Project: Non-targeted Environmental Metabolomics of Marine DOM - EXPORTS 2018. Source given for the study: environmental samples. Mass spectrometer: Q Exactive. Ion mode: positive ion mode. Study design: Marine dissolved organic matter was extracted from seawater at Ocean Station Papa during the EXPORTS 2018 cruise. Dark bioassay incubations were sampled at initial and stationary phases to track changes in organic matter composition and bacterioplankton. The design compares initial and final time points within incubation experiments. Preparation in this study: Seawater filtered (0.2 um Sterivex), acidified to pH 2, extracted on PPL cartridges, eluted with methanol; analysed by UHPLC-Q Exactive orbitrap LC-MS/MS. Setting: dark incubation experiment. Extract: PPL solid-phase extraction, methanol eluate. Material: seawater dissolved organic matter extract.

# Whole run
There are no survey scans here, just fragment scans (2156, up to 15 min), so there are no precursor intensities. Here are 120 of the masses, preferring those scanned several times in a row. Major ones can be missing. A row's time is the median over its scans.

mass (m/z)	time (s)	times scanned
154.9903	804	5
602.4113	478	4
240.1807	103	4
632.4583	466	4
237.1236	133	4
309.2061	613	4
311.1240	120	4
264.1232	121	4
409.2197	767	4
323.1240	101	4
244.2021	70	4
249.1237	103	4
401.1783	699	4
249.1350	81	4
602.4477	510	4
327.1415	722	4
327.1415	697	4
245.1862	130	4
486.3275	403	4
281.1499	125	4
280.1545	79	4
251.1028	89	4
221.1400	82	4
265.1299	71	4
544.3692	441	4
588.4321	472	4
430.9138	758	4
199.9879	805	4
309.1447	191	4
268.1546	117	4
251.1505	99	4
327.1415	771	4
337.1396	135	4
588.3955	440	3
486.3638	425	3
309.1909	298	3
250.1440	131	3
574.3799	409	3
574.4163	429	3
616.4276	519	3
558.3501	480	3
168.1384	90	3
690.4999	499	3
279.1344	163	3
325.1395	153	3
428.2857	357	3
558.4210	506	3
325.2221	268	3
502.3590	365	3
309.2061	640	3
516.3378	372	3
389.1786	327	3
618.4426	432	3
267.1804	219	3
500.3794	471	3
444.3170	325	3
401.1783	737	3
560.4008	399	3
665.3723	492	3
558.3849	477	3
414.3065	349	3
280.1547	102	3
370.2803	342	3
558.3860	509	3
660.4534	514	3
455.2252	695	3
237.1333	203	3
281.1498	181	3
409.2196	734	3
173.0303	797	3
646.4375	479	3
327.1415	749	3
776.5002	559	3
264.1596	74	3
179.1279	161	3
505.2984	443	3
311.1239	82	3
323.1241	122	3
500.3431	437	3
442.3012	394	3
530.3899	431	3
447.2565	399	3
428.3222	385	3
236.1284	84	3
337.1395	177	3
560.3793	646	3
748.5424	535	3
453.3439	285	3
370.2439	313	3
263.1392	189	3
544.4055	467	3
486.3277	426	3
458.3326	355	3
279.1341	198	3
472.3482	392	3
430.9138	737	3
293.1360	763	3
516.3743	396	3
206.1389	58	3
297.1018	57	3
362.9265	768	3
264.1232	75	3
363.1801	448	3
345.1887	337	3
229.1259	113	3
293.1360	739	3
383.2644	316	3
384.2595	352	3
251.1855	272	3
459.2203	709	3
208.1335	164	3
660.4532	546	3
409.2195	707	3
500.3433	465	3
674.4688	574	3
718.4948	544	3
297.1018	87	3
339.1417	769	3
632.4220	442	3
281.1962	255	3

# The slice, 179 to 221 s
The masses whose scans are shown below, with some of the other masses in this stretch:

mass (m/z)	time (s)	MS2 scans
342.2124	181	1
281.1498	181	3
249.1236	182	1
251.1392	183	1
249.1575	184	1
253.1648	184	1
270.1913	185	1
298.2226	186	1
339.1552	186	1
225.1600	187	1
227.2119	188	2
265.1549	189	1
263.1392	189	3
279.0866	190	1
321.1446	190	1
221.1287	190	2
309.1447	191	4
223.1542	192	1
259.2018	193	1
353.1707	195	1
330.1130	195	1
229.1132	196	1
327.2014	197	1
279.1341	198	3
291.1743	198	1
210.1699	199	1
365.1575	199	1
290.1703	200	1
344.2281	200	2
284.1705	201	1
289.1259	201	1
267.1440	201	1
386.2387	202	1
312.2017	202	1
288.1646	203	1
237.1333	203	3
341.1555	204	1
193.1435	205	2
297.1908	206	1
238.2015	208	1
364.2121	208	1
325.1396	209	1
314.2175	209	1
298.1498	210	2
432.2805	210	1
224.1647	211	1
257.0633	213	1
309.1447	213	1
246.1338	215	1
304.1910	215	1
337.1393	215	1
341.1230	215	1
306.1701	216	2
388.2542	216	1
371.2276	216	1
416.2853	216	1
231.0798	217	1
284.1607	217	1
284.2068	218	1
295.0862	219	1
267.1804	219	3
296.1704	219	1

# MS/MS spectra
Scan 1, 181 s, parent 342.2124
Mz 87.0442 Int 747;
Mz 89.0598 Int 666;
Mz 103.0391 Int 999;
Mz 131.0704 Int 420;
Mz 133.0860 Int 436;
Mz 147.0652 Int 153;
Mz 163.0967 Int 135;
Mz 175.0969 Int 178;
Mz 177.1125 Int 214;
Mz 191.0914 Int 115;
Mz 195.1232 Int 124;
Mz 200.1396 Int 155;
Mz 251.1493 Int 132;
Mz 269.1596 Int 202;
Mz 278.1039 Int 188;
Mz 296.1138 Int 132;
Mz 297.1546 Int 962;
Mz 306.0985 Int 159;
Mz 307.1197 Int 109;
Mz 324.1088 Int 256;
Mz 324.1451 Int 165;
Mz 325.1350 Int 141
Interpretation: Peaks explained: 297.1546 C12H25O8+, 103.0391 C4H7O3+. C14H32NO8+; most likely C14H28O8 as [M+NH4]+. No structure assigned.

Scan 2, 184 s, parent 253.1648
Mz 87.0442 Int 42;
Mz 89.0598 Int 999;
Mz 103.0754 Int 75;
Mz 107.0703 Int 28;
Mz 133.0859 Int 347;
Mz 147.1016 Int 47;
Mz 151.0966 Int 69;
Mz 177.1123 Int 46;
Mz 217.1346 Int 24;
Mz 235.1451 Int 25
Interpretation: Assigned product ions: 133.0859 C6H13O3+, 89.0598 C4H9O2+. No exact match. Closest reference: Tetraethyleneglycol monobutyl ether, CCCCOCCOCCOCCOCCO ([M+H]+ 251.1853), shifted by +1.9793 (+O -CH2). Likely C11H24O6, observed as [M+H]+.

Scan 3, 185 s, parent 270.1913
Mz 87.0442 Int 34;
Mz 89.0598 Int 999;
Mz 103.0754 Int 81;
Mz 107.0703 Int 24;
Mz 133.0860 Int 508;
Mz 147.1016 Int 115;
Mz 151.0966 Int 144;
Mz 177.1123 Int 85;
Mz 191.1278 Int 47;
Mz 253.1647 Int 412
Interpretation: Comes out with scan 2, and the two masses fit one molecule, C11H24O6, as [M+H]+ there and [M+NH4]+ here. The ion is then C11H28NO6+.
Possible structures for C11H24O6 [M+NH4]+ (probability): CC(CO)OCCOCCOCCOCCO (in silico): 0.10; CC(O)COCCOCCOCCOCCO: 0.10; 2,5,8,11,14-Pentaoxahexadecan-16-ol, COCCOCCOCCOCCOCCO: 0.07; something else: 0.73

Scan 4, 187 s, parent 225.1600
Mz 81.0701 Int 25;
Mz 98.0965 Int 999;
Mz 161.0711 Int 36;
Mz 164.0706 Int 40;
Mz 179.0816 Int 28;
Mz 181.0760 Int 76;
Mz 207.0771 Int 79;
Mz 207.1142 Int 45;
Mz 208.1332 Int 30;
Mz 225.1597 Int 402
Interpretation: The ion is C12H21N2O2+.

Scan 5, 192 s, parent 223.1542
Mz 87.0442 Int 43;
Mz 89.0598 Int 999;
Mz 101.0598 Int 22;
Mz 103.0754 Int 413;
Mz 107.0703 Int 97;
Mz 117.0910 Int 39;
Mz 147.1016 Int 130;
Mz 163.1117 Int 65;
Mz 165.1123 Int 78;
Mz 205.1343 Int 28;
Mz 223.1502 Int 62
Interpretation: Fragments: 147.1016 C7H15O3+, 107.0703 C4H11O3+, 103.0754 C5H11O2+, 89.0598 C4H9O2+. The ion is C10H23O5+.

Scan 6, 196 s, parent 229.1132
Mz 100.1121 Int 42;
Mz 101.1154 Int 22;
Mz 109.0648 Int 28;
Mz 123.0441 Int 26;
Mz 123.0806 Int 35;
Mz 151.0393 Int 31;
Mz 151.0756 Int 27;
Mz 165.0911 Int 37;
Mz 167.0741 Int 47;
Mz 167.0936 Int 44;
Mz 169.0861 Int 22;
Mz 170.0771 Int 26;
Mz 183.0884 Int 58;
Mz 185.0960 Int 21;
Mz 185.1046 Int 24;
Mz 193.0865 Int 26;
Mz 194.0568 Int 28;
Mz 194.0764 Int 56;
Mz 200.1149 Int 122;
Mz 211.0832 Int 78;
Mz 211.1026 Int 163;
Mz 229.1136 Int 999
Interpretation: Neutral losses: H2O to 211.1026, H2O + NH3 to 194.0764. Low-mass fragments fit 100.1121 C6H14N+.

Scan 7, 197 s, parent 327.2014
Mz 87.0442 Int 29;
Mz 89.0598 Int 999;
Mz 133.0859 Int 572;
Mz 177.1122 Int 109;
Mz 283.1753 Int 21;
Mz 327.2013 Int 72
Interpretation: Assigned product ions: 177.1122 C8H17O4+, 133.0859 C6H13O3+, 89.0598 C4H9O2+. The ion is C14H31O8+.

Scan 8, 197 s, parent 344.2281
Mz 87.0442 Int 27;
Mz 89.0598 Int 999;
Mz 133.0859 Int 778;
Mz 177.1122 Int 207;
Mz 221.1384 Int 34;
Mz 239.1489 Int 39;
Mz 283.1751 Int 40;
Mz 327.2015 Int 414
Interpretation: Fragment formulas: 133.0859 C6H13O3+, 89.0598 C4H9O2+. heptaethylene glycol, OCCOCCOCCOCCOCCOCCOCCO; C14H30O8, [M+NH4]+. No standard was run.
Possible structures for C14H30O8 [M+NH4]+ (probability): heptaethylene glycol, OCCOCCOCCOCCOCCOCCOCCO: 0.96; something else: 0.04

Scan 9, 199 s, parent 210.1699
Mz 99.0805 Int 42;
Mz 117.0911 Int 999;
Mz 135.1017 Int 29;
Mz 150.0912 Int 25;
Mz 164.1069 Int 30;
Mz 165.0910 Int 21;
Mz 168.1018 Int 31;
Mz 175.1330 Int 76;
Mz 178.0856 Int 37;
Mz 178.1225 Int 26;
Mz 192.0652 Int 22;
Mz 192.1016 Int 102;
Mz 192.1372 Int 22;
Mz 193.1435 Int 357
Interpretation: Assigned product ions: 193.1435 C9H21O4+, 175.1330 C9H19O3+, 117.0911 C6H13O2+. C9H24NO4+; most likely C9H20O4 as [M+NH4]+. No structure assigned.
Possible structures for C9H20O4 [M+NH4]+ (probability): 1-[2-(2-hydroxypropoxy)propoxy]propan-2-ol, CC(O)COCC(C)OCC(C)O: 0.12; 3-[3-(3-hydroxypropoxy)propoxy]propan-1-ol, OCCCOCCCOCCCO: 0.08; something else: 0.80

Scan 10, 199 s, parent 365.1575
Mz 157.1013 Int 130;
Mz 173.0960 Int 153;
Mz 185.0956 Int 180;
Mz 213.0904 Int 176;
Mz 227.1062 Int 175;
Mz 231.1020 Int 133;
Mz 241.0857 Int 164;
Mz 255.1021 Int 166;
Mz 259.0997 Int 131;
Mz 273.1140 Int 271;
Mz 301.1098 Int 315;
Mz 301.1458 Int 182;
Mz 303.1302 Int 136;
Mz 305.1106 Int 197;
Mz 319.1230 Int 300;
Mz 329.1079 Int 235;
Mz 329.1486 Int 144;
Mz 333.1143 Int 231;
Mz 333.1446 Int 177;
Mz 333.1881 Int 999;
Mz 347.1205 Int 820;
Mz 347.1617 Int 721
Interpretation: Appears at about the same time as scan 8, and together they fit one molecule, C14H30O8, as [M+NH4]+ there and [M+K]+ here. Going by this scan only: Low-mass fragments fit 157.1013 C12H13+.

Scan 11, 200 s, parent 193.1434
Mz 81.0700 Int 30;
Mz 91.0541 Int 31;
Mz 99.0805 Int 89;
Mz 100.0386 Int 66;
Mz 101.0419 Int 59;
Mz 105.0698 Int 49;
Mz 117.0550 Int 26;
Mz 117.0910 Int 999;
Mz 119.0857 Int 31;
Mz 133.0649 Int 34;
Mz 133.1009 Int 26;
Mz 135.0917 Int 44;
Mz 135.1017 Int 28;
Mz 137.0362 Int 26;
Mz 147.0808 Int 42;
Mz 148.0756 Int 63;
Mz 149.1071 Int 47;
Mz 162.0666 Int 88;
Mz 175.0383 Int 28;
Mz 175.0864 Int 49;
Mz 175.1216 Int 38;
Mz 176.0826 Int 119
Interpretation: Peaks explained: 117.0910 C6H13O2+, 99.0805 C6H11O+. C9H21O4+; most likely C9H20O4 as [M+H]+. No structure assigned.

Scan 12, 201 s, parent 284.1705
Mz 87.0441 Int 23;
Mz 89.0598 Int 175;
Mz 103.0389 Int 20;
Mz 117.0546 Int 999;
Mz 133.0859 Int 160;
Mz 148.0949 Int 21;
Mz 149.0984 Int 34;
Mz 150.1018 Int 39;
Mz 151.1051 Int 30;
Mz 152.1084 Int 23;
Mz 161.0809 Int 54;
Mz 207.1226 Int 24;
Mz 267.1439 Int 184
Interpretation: Neutral losses: NH3 to 267.1439. Assigned ions: 267.1439 C11H23O7+, 133.0859 C6H13O3+, 117.0546 C5H9O3+, 89.0598 C4H9O2+. [M+NH4]+ of C11H22O7; best candidate, uncertain: COC(=O)COCCOCCOCCOCCO. Likely class: Carboxylic acids and derivatives.
Possible structures for C11H22O7 [M+NH4]+ (probability): COC(=O)COCCOCCOCCOCCO: 0.69; something else: 0.31

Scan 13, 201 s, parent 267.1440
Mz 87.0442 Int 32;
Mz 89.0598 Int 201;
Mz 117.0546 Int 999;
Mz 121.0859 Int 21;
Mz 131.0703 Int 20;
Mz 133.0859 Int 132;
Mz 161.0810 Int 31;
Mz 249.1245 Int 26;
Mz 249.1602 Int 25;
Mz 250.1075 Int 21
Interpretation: Comes out with scan 12, and together they fit one molecule, C11H22O7, as [M+NH4]+ there and [M+H]+ here. The ion is then C11H23O7+.
Possible structures for C11H22O7 [M+H]+ (probability): COC(=O)COCCOCCOCCOCCO: 0.37; something else: 0.63

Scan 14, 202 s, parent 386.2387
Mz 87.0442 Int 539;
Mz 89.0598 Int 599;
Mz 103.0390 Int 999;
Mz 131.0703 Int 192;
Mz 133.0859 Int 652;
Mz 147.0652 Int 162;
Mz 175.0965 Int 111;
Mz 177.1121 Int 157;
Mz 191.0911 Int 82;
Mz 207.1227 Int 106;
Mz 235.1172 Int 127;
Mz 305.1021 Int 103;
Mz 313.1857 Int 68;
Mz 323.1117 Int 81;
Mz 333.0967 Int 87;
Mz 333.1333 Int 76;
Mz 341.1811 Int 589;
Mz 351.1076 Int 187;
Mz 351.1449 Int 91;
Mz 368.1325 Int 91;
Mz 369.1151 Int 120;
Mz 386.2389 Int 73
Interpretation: Assigned ions: 133.0859 C6H13O3+, 103.0390 C4H7O3+. C16H36NO9+; most likely C16H32O9 as [M+NH4]+. No structure assigned.
Possible structures for C16H32O9 [M+NH4]+ (probability): CCOC(=O)COCCOCCOCCOCCOCCOCCO: 0.14; something else: 0.86

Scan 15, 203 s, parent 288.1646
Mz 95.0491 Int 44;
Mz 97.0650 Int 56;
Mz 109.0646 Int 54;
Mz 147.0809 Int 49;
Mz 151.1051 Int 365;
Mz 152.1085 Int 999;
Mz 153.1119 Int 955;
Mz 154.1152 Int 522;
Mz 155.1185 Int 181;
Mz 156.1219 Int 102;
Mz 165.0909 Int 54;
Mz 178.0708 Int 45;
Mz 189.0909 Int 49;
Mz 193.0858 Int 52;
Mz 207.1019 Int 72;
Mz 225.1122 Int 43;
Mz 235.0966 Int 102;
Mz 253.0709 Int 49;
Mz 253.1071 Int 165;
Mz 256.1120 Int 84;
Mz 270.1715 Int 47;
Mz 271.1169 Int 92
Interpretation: Neutral losses: C5H8O4 to 156.1219. Low-mass fragments fit 109.0646 C7H9O+, 97.0650 C6H9O+.

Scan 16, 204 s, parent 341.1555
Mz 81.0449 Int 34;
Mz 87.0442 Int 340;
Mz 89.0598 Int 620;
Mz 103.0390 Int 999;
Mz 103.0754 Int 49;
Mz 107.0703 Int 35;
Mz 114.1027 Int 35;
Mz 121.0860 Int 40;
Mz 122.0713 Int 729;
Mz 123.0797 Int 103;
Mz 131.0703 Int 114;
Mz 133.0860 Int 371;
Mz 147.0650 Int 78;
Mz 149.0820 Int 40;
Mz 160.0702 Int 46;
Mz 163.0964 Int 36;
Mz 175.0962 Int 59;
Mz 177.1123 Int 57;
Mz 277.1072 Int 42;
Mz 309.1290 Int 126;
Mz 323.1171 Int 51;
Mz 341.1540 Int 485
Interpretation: Neutral losses: CH4O to 309.1290. Low-mass fragments fit 133.0860 C6H13O3+, 122.0713 C6H8N3+, 103.0390 C4H7O3+, 89.0598 C4H9O2+, 87.0442 C4H7O2+. Often a marker: 133.0860 (polyethylene glycol unit), 89.0598 (polyethylene glycol unit); isomers are possible.

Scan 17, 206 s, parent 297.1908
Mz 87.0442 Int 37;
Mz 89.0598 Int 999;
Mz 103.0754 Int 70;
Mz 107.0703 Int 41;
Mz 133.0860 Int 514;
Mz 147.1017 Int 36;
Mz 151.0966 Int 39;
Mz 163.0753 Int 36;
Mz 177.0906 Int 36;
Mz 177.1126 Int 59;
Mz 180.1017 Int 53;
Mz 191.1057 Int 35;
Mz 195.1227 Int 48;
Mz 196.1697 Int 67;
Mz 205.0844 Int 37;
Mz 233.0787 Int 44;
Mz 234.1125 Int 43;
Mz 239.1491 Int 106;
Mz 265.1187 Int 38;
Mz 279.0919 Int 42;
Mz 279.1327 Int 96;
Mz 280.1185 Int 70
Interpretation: Peaks explained: 133.0860 C6H13O3+, 89.0598 C4H9O2+. C13H29O7+; most likely C13H28O7 as [M+H]+. No structure assigned.

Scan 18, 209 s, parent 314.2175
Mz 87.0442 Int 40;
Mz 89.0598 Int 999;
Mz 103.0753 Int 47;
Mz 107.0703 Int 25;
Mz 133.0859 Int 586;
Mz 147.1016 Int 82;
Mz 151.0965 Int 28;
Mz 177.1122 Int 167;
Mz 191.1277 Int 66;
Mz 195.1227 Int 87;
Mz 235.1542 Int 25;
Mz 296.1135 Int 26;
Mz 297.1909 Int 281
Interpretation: Appears at about the same time as scan 17, and together they fit one molecule, C13H28O7, as [M+H]+ there and [M+NH4]+ here. So this ion is probably C13H32NO7+.

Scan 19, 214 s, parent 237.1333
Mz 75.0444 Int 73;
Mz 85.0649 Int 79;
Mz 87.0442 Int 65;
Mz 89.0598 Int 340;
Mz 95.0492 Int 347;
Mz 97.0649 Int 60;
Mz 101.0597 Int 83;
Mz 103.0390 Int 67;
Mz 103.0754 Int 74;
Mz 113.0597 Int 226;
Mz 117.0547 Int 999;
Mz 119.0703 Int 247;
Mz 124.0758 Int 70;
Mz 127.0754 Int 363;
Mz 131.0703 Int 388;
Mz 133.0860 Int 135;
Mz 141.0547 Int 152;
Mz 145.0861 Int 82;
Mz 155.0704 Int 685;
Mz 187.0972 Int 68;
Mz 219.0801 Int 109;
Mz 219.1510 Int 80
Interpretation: Fragments: 155.0704 C8H11O3+, 117.0547 C5H9O3+. C10H21O6+; most likely C10H20O6 as [M+H]+. No structure assigned.

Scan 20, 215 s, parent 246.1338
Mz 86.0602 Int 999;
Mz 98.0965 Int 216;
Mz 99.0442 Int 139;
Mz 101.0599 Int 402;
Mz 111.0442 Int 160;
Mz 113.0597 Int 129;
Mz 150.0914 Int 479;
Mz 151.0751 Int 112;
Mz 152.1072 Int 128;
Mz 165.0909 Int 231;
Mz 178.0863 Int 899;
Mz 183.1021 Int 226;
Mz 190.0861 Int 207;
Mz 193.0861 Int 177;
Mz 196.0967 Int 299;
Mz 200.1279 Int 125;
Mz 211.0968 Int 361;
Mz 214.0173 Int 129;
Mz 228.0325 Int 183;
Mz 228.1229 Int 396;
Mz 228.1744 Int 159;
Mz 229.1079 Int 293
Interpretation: Assigned ions: 178.0863 C10H12NO2+, 150.0914 C9H12NO+, 101.0599 C5H9O2+, 86.0602 C4H8NO+. The ion is C11H20NO5+.

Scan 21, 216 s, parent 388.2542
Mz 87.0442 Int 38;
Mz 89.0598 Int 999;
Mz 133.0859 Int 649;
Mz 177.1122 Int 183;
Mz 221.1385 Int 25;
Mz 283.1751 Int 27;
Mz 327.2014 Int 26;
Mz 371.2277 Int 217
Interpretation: Octaethylene glycol, OCCOCCOCCOCCOCCOCCOCCOCCO; C16H34O9, [M+NH4]+. No standard was run. Likely class: Organooxygen compounds.
Possible structures for C16H34O9 [M+NH4]+ (probability): Octaethylene glycol, OCCOCCOCCOCCOCCOCCOCCOCCO: 0.91; something else: 0.09

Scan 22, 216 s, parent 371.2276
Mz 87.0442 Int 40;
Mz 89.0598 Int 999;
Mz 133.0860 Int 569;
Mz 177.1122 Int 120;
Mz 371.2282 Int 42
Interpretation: Comes out with scan 21, and together they fit one molecule, C16H34O9, as [M+NH4]+ there and [M+H]+ here. The ion is then C16H35O9+.

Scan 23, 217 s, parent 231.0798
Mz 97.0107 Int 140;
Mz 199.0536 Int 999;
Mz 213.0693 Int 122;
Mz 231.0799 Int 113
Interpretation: Assigned product ions: 213.0693 C9H13N2O2S+, 199.0536 C8H11N2O2S+, 97.0107 C5H5S+. C9H15N2O3S+; most likely C9H14N2O3S as [M+H]+. No structure assigned.

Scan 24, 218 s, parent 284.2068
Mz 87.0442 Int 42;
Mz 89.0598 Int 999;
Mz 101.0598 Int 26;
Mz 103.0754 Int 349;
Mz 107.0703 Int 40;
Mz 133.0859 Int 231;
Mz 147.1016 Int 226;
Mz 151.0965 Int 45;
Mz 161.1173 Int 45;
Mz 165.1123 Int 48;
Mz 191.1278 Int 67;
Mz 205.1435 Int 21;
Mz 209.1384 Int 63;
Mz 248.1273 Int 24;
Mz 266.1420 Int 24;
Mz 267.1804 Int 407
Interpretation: Fragment formulas: 267.1804 C12H27O6+, 89.0598 C4H9O2+. C12H30NO6+; most likely C12H26O6 as [M+NH4]+. No structure assigned.
Possible structures for C12H26O6 [M+NH4]+ (probability): CC(CO)OCC(C)OCCOCCOCCO (in silico): 0.05; CC(O)COC(C)COCCOCCOCCO (in silico): 0.05; COCCOCCOCCOCCOC(C)CO: 0.03; something else: 0.87

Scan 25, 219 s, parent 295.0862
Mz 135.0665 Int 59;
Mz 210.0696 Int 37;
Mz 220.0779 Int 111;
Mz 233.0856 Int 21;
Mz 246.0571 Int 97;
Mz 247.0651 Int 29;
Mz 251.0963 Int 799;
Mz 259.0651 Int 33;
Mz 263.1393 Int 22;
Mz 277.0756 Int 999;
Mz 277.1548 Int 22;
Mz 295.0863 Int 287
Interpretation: C12H15N4O3S+; most likely C12H14N4O3S as [M+H]+. No structure assigned.

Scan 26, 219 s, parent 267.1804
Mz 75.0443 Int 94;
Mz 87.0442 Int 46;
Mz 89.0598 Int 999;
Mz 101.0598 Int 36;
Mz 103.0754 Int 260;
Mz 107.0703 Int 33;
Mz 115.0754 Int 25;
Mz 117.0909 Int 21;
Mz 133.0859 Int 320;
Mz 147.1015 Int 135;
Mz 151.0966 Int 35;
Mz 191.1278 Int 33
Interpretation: Comes out with scan 24, and together they fit one molecule, C12H26O6, as [M+NH4]+ there and [M+H]+ here. That would make the ion C12H27O6+.

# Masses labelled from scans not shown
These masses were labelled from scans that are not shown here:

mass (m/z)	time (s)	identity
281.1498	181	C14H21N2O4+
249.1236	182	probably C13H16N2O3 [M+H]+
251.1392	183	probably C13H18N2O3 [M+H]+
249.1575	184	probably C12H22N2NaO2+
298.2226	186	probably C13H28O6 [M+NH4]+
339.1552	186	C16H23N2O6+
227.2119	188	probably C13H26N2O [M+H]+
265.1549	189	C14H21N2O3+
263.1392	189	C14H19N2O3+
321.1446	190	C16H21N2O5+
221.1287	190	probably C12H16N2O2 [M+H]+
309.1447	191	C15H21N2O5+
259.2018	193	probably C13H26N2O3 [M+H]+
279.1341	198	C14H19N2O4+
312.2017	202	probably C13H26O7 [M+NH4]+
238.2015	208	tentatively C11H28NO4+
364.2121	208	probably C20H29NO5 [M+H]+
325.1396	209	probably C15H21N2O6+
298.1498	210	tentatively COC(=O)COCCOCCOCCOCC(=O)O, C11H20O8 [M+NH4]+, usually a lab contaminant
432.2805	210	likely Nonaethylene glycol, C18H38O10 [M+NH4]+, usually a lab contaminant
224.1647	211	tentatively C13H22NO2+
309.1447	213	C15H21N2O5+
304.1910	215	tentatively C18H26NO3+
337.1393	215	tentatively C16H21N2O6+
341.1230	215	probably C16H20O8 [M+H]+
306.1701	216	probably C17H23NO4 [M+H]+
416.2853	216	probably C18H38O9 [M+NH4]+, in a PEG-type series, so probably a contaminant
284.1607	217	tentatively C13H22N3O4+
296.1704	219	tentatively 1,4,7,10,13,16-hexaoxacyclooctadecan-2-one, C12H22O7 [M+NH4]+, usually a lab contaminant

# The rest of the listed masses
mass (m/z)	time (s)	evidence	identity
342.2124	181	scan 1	probably C14H28O8 [M+NH4]+
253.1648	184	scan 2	probably C11H24O6 [M+H]+
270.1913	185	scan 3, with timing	probably [M+NH4]+ of the molecule that gives 253.1648 (C11H24O6)
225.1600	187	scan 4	C12H21N2O2+
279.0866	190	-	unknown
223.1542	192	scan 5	C10H23O5+
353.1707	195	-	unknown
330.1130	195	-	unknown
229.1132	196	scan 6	unknown
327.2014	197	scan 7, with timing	probably [M+H]+ of the molecule that gives 344.2281 (heptaethylene glycol), usually a lab contaminant
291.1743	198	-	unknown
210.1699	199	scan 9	probably C9H20O4 [M+NH4]+
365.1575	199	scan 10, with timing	probably [M+K]+ of the molecule that gives 344.2281 (heptaethylene glycol), usually a lab contaminant
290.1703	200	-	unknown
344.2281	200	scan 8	heptaethylene glycol, C14H30O8 [M+NH4]+, usually a lab contaminant
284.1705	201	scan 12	tentatively COC(=O)COCCOCCOCCOCCO, C11H22O7 [M+NH4]+, usually a lab contaminant
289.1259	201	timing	probably [M+Na]+ of the molecule that gives 284.1705 (tentatively COC(=O)COCCOCCOCCOCCO), usually a lab contaminant
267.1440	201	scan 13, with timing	probably [M+H]+ of the molecule that gives 284.1705 (tentatively COC(=O)COCCOCCOCCOCCO), usually a lab contaminant
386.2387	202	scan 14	probably C16H32O9 [M+NH4]+
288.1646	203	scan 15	unknown
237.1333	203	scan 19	probably C10H20O6 [M+H]+
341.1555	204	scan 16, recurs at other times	unknown (perhaps background, or a peak's tail)
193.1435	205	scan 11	probably C9H20O4 [M+H]+
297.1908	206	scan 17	probably C13H28O7 [M+H]+
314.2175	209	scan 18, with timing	probably [M+NH4]+ of the molecule that gives 297.1908 (C13H28O7)
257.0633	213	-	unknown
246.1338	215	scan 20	C11H20NO5+
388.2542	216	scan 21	Octaethylene glycol, C16H34O9 [M+NH4]+, usually a lab contaminant
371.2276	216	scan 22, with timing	probably [M+H]+ of the molecule that gives 388.2542 (Octaethylene glycol), usually a lab contaminant
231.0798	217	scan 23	probably C9H14N2O3S [M+H]+
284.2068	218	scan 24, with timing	probably [M+NH4]+ of the molecule that gives 267.1804 (C12H26O6)
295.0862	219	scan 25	probably C12H14N4O3S [M+H]+
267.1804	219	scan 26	probably C12H26O6 [M+H]+

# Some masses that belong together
- At 184 s, 2 masses probably come from one molecule, C11H24O6: 253.1648 [M+H]+ and 270.1913 [M+NH4]+.
- At 200 s, 3 masses probably come from one molecule, heptaethylene glycol (C14H30O8), usually a lab contaminant: 344.2281 [M+NH4]+, 327.2014 [M+H]+ and 365.1575 [M+K]+.
- At 201 s, 3 masses probably come from one molecule, tentatively COC(=O)COCCOCCOCCOCCO (C11H22O7), usually a lab contaminant: 284.1705 [M+NH4]+, 267.1440 [M+H]+ and 289.1259 [M+Na]+.
- At 206 s, 2 masses probably come from one molecule, C13H28O7: 297.1908 [M+H]+ and 314.2175 [M+NH4]+.
- At 216 s, 2 masses probably come from one molecule, Octaethylene glycol (C16H34O9), usually a lab contaminant: 388.2542 [M+NH4]+ and 371.2276 [M+H]+.
- At 219 s, 2 masses probably come from one molecule, C12H26O6: 267.1804 [M+H]+ and 284.2068 [M+NH4]+.